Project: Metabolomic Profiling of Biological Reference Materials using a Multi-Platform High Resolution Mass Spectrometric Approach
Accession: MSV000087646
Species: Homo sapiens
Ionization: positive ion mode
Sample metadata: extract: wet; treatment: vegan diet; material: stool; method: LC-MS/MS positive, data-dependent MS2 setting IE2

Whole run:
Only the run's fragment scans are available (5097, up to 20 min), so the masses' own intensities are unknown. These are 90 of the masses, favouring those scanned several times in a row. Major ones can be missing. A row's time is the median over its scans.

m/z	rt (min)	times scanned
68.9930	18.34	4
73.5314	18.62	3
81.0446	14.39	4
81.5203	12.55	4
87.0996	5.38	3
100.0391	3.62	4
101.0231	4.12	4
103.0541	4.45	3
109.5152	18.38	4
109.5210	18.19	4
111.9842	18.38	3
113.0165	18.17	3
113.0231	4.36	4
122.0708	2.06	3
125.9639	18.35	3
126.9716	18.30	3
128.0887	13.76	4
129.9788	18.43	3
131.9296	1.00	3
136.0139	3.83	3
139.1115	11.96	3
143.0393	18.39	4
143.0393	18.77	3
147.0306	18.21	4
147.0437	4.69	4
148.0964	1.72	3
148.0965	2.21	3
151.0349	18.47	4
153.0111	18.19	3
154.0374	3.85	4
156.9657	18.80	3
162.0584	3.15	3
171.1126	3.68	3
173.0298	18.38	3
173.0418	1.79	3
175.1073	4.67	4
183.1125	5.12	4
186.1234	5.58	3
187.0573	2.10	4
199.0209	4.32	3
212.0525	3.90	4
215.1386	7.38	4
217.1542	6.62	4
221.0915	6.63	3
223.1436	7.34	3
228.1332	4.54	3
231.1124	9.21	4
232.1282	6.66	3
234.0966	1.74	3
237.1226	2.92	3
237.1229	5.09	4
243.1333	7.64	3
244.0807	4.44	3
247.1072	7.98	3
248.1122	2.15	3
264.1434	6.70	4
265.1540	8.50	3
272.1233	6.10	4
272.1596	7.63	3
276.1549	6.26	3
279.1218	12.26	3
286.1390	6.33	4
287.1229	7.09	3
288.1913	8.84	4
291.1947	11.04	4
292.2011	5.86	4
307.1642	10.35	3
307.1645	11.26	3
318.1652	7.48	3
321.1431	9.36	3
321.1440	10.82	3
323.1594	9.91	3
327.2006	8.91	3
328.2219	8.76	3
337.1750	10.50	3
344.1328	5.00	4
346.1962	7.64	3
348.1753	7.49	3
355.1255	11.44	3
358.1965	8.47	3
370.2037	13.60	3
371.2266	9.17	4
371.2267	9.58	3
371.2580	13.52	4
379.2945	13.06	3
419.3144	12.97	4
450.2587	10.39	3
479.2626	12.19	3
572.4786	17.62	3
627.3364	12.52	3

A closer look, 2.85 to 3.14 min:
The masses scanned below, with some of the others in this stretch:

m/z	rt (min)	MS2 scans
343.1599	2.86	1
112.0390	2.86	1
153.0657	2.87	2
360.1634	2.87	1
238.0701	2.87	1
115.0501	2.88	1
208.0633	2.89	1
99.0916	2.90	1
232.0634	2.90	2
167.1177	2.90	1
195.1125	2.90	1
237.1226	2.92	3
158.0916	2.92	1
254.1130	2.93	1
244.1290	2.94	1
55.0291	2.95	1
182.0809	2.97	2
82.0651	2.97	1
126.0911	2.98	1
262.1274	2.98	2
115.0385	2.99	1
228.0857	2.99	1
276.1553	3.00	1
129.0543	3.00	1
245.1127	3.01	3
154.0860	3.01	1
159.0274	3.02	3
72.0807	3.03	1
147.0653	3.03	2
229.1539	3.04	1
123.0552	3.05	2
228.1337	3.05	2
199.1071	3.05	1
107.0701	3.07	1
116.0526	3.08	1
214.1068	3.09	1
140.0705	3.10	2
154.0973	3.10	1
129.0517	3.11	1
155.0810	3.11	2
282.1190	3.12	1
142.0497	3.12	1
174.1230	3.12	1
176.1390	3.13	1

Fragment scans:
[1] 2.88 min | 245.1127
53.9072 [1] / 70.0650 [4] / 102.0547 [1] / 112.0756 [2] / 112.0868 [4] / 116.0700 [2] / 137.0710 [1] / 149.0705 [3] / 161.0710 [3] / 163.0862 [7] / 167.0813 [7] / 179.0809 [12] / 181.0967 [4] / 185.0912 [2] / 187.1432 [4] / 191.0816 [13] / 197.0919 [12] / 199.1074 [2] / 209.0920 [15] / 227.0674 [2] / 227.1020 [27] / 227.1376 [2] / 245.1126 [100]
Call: Likely formula C10H16N2O5 ([M+H]+, ion C10H17N2O5+). Confidence 0.96.
Structure candidates for C10H16N2O5 [M+H]+, most likely first: OCC(O)Cc1cnc(C(O)C(O)CO)cn1 0.06; 1-[6-(3,3-dihydroxypropyl)pyrazin-2-yl]propane-1,2,3-triol, OCC(O)C(O)c1cncc(CCC(O)O)n1 0.05; none of these 0.89
Assigned peaks: 70.0650 C4H8N+; 102.0547 C4H8NO2+; 112.0756 C6H10NO+; 116.0700 C5H10NO2+; 137.0710 C7H9N2O+; 149.0705 C8H9N2O+; 161.0710 C9H9N2O+; 163.0862 C9H11N2O+; 167.0813 C8H11N2O2+; 179.0809 C9H11N2O2+; 181.0967 C9H13N2O2+; 185.0912 C8H13N2O3+; 191.0816 C10H11N2O2+; 197.0919 C9H13N2O3+; 199.1074 C9H15N2O3+; 209.0920 C10H13N2O3+; 227.1020 C10H15N2O4+; 245.1126 C10H17N2O5+ precursor

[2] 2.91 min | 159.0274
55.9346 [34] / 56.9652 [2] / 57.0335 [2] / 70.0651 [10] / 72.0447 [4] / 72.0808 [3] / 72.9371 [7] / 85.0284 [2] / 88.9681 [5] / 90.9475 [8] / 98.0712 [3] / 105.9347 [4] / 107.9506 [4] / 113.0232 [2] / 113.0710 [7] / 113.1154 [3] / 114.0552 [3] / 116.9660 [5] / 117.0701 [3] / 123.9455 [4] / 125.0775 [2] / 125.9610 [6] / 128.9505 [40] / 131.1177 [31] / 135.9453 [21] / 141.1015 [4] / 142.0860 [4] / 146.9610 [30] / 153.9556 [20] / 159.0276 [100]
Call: Likely inorganic or metal-containing ion. Confidence 0.80.

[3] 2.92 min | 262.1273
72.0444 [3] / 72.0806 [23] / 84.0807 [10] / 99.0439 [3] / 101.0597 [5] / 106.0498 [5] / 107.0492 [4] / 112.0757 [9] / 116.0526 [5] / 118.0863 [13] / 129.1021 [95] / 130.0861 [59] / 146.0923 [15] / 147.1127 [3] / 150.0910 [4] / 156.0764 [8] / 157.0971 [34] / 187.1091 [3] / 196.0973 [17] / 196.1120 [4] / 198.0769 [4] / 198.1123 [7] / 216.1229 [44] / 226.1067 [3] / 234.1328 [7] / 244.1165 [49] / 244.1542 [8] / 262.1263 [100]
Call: Mass differences fit H2O to 244.1165, CH2O2 to 216.1229, C5H8O4 to 130.0861. Fragments with one fitting formula: 157.0971 C7H13N2O2+, 156.0764 C6H10N3O2+, 146.0923 C5H12N3O2+, 130.0861 C6H12NO2+, 129.1021 C6H13N2O+, 118.0863 C5H12NO2+, 112.0757 C6H10NO+, 106.0498 C3H8NO3+, 101.0597 C5H9O2+, 84.0807 C5H10N+, 72.0806 C4H10N+.

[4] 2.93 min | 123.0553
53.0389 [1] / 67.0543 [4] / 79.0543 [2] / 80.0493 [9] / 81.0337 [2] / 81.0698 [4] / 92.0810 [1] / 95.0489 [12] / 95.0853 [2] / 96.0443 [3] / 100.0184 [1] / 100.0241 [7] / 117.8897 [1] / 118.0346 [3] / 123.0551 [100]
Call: Ion formula C6H7N2O+; adduct and structure open. May be an in-source fragment.

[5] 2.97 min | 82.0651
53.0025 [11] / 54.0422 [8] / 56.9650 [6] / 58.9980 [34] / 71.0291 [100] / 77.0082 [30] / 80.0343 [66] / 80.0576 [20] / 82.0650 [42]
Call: Best ion formula, uncertain: C5H8N+. This scan alone may not settle the call. Much of the strong signal is not assigned to this ion.

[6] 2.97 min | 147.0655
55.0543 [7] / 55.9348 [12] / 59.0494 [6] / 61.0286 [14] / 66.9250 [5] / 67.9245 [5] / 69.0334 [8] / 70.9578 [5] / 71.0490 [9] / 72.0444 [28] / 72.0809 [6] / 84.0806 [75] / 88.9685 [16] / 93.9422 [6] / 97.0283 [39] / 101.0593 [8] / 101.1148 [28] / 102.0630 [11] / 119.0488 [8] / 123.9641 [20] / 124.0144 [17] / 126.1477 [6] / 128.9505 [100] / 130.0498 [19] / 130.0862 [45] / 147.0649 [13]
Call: Fragments with one fitting formula: 101.0593 C5H9O2+, 84.0806 C5H10N+, 72.0444 C3H6NO+, 71.0490 C4H7O+, 69.0334 C4H5O+, 61.0286 C2H5O2+, 59.0494 C3H7O+, 55.0543 C4H7+. Often a marker: 84.0806 (lysine or pipecolate immonium); isomers are possible.

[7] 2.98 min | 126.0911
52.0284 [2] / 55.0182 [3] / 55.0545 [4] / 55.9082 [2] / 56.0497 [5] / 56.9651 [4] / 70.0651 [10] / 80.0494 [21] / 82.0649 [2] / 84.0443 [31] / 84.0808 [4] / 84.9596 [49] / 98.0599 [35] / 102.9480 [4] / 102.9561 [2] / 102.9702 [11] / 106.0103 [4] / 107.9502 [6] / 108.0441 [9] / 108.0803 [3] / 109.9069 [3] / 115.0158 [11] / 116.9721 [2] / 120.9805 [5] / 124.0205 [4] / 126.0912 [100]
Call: Best ion formula, uncertain: C7H12NO+. Confidence 0.81.
Assigned peaks: 55.0182 C3H3O+; 55.0545 C4H7+; 56.0497 C3H6N+; 70.0651 C4H8N+; 80.0494 C5H6N+; 82.0649 C5H8N+; 84.0443 C4H6NO+; 84.0808 C5H10N+; 98.0599 C5H8NO+; 108.0803 C7H10N+; 126.0912 C7H12NO+ precursor

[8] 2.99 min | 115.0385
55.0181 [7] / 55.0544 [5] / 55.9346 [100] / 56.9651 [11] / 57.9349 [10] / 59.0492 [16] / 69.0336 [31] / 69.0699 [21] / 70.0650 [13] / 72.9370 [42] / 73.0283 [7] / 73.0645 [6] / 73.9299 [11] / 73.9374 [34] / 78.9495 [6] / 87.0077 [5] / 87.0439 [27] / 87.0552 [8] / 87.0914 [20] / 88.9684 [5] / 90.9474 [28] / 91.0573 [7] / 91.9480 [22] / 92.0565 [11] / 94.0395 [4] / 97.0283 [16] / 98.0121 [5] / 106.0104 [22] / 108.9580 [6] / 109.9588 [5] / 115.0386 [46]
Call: Mass differences fit H2O to 97.0283, CO to 87.0439, CH2O2 to 69.0336. Fragments with one fitting formula: 97.0283 C5H5O2+, 87.0439 C4H7O2+, 73.0283 C3H5O2+, 69.0336 C4H5O+, 59.0492 C3H7O+, 55.0544 C4H7+, 55.0181 C3H3O+.

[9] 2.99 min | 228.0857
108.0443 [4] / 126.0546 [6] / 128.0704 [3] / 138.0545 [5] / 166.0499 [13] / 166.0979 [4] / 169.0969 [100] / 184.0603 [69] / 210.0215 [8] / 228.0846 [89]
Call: Fragments with one fitting formula: 138.0545 C7H8NO2+, 126.0546 C6H8NO2+.

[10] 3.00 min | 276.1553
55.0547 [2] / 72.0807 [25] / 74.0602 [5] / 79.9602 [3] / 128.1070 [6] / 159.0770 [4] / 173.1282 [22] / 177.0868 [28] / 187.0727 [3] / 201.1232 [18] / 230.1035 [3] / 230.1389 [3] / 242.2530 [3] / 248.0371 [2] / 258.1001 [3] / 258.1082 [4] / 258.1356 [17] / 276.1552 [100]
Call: Likely formula C11H21N3O5 ([M+H]+, ion C11H22N3O5+). Confidence 0.96. Class: Carboxylic acids and derivatives.
Structure candidates for C11H21N3O5 [M+H]+, most likely first: Val-Thr-Gly, CC(C)C(N)C(=O)NC(C(=O)NCC(=O)O)C(C)O 0.44; none of these 0.56
Assigned peaks: 55.0547 C4H7+; 72.0807 C4H10N+; 74.0602 C3H8NO+; 128.1070 C7H14NO+; 159.0770 C6H11N2O3+; 173.1282 C8H17N2O2+; 177.0868 C6H13N2O4+; 201.1232 C9H17N2O3+; 276.1552 C11H22N3O5+ precursor

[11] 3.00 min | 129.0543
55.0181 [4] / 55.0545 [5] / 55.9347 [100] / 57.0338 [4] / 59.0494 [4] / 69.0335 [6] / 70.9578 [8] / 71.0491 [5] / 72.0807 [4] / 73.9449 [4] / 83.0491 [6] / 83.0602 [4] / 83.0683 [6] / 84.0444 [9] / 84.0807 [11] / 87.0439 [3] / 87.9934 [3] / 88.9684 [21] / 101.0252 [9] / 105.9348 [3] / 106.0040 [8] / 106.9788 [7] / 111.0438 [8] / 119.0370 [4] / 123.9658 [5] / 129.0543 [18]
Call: Fragments with one fitting formula: 111.0438 C6H7O2+, 84.0444 C4H6NO+, 83.0491 C5H7O+, 69.0335 C4H5O+, 55.0545 C4H7+.

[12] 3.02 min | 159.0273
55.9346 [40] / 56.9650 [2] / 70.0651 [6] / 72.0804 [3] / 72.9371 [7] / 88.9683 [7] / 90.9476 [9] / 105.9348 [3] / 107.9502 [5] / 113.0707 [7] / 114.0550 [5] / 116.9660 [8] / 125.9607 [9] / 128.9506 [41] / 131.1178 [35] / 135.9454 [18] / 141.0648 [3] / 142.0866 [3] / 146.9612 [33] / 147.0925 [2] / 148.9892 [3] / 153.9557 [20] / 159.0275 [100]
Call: Likely inorganic or metal-containing ion. Confidence 0.80.

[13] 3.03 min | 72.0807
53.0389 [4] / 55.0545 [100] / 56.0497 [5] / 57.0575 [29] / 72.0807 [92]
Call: Ion formula C4H10N+; adduct and structure open. Confidence 1.00.
Assigned peaks: 55.0545 C4H7+; 56.0497 C3H6N+; 72.0807 C4H10N+ precursor

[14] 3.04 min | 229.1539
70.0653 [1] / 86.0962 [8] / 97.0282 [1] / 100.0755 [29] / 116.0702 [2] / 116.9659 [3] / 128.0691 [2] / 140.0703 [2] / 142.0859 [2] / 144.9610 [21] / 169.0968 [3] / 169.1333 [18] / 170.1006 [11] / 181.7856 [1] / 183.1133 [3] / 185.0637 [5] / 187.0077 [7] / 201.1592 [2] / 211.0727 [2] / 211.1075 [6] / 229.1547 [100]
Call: Best ion formula, uncertain: C11H21N2O3+. This scan alone may not settle the call. Confidence 0.89.
Structure candidates, most likely first: Tmap, CC(C(=O)N1CCCC1C(=O)[O-])[N+](C)(C)C as [M]+ 0.07; C[N+](C)(C)CC(=O)N1CCCC1CC(=O)O as [M]+ (in silico) 0.05; none of these 0.88
Assigned peaks: 70.0653 C4H8N+; 86.0962 C5H12N+; 97.0282 C5H5O2+; 100.0755 C5H10NO+; 116.0702 C5H10NO2+; 140.0703 C7H10NO2+; 142.0859 C7H12NO2+; 169.0968 C8H13N2O2+; 169.1333 C9H17N2O+; 183.1133 C9H15N2O2+; 201.1592 C10H21N2O2+; 229.1547 C11H21N2O3+ precursor

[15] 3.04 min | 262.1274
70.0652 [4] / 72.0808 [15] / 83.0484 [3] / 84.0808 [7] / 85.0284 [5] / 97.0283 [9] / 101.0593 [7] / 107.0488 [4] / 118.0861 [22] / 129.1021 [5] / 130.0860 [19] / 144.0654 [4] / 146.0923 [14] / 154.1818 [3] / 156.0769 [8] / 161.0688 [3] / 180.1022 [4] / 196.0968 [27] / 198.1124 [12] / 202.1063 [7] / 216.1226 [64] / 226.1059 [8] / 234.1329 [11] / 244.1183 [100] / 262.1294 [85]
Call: Ion formula C11H20NO6+; adduct and structure open. Confidence 1.00.
Structure candidates for C11H21NO7 [M+H-H2O]+, most likely first: N-(1-Deoxy-1-fructosyl)valine, CC(C)C(NCC1(O)OC(CO)C(O)C1O)C(=O)O 0.15; CC(C)C(NCC(=O)C(O)C(O)C(O)CO)C(=O)O 0.10; N-(1-deoxy-fructopyranos-1-yl)-valine betaine, CC(C)C(NCC1(O)OCC(O)C(O)C1O)C(=O)O 0.04; none of these 0.71
Assigned peaks: 72.0808 C4H10N+; 84.0808 C5H10N+; 85.0284 C4H5O2+; 97.0283 C5H5O2+; 101.0593 C5H9O2+; 107.0488 C7H7O+; 118.0861 C5H12NO2+; 130.0860 C6H12NO2+; 196.0968 C10H14NO3+; 198.1124 C10H16NO3+; 202.1063 C9H16NO4+; 216.1226 C10H18NO4+; 234.1329 C10H20NO5+; 244.1183 C11H18NO5+; 262.1294 C11H20NO6+ precursor

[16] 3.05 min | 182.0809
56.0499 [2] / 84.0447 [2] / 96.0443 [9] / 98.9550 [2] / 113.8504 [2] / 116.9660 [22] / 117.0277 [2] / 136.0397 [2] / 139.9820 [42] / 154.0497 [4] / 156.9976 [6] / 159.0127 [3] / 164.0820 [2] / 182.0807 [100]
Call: Ion formula C9H12NO3+; adduct and structure open. This scan alone may not settle the call.

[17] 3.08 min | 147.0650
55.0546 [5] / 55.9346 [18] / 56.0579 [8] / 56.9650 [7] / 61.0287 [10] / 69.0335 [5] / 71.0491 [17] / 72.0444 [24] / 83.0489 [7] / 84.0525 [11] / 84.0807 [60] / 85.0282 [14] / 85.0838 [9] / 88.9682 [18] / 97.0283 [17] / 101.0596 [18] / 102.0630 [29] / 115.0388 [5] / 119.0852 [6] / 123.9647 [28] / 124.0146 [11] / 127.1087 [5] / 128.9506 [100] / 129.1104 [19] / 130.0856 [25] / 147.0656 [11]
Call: Mass differences fit CH2O2 to 101.0596. Fragments with one fitting formula: 115.0388 C5H7O3+, 101.0596 C5H9O2+, 85.0282 C4H5O2+, 84.0807 C5H10N+, 83.0489 C5H7O+, 72.0444 C3H6NO+, 71.0491 C4H7O+, 69.0335 C4H5O+, 61.0287 C2H5O2+, 55.0546 C4H7+. Often a marker: 84.0807 (lysine or pipecolate immonium); isomers are possible.

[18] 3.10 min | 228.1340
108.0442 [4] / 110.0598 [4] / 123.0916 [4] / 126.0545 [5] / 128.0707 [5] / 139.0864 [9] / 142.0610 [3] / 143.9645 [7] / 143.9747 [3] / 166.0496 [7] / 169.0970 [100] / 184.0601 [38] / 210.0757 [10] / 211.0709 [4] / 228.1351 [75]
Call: Best ion formula, uncertain: C10H18N3O3+. Another ion of the same compound would help confirm this. Confidence 0.71.
Assigned peaks: 110.0598 C6H8NO+; 126.0545 C6H8NO2+; 128.0707 C6H10NO2+; 139.0864 C7H11N2O+; 169.0970 C8H13N2O2+; 228.1351 C10H18N3O3+ precursor

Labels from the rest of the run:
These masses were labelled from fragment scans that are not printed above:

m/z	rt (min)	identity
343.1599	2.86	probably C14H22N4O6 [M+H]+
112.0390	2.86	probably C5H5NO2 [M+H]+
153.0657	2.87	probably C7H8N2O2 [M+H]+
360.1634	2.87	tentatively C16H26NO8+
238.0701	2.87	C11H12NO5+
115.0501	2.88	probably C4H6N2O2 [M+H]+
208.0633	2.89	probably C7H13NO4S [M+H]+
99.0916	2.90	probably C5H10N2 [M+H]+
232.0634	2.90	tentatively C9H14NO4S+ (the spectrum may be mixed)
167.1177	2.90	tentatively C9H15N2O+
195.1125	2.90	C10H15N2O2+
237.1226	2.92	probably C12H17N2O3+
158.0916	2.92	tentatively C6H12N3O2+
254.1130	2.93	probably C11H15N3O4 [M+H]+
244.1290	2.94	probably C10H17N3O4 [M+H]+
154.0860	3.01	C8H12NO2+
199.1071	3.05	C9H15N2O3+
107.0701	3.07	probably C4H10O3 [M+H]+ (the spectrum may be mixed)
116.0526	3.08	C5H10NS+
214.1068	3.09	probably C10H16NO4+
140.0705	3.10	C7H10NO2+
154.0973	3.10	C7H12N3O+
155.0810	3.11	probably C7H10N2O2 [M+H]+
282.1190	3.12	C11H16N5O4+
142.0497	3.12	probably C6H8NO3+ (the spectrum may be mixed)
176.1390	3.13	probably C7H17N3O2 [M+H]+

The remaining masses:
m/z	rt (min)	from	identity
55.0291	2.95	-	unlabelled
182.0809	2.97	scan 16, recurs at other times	probably C9H12NO3+ (perhaps background, or a peak's tail)
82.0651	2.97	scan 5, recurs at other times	tentatively C5H8N+ (the spectrum may be mixed) (perhaps background, or a peak's tail)
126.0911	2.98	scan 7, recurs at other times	tentatively C7H12NO+ (perhaps background, or a peak's tail)
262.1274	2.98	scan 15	C11H20NO6+
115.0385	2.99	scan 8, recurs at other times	unlabelled (perhaps background, or a peak's tail)
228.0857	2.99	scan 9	unlabelled
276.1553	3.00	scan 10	probably C11H21N3O5 [M+H]+
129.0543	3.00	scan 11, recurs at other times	unlabelled (perhaps background, or a peak's tail)
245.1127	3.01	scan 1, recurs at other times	probably C10H16N2O5 [M+H]+ (perhaps background, or a peak's tail)
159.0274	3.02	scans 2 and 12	probably an inorganic or metal-containing ion
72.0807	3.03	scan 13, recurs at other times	C4H10N+ (perhaps background, or a peak's tail)
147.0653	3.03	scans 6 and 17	unlabelled
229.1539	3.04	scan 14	tentatively C11H21N2O3+
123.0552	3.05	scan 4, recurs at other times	probably C6H7N2O+ (perhaps background, or a peak's tail)
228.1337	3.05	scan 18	tentatively C10H18N3O3+
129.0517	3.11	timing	probably [M+Na]+ of the molecule that gives 107.0701 (C4H10O3)
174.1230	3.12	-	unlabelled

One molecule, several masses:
- At 3.07 min, 2 masses probably come from one molecule, C4H10O3: 107.0701 [M+H]+ and 129.0517 [M+Na]+.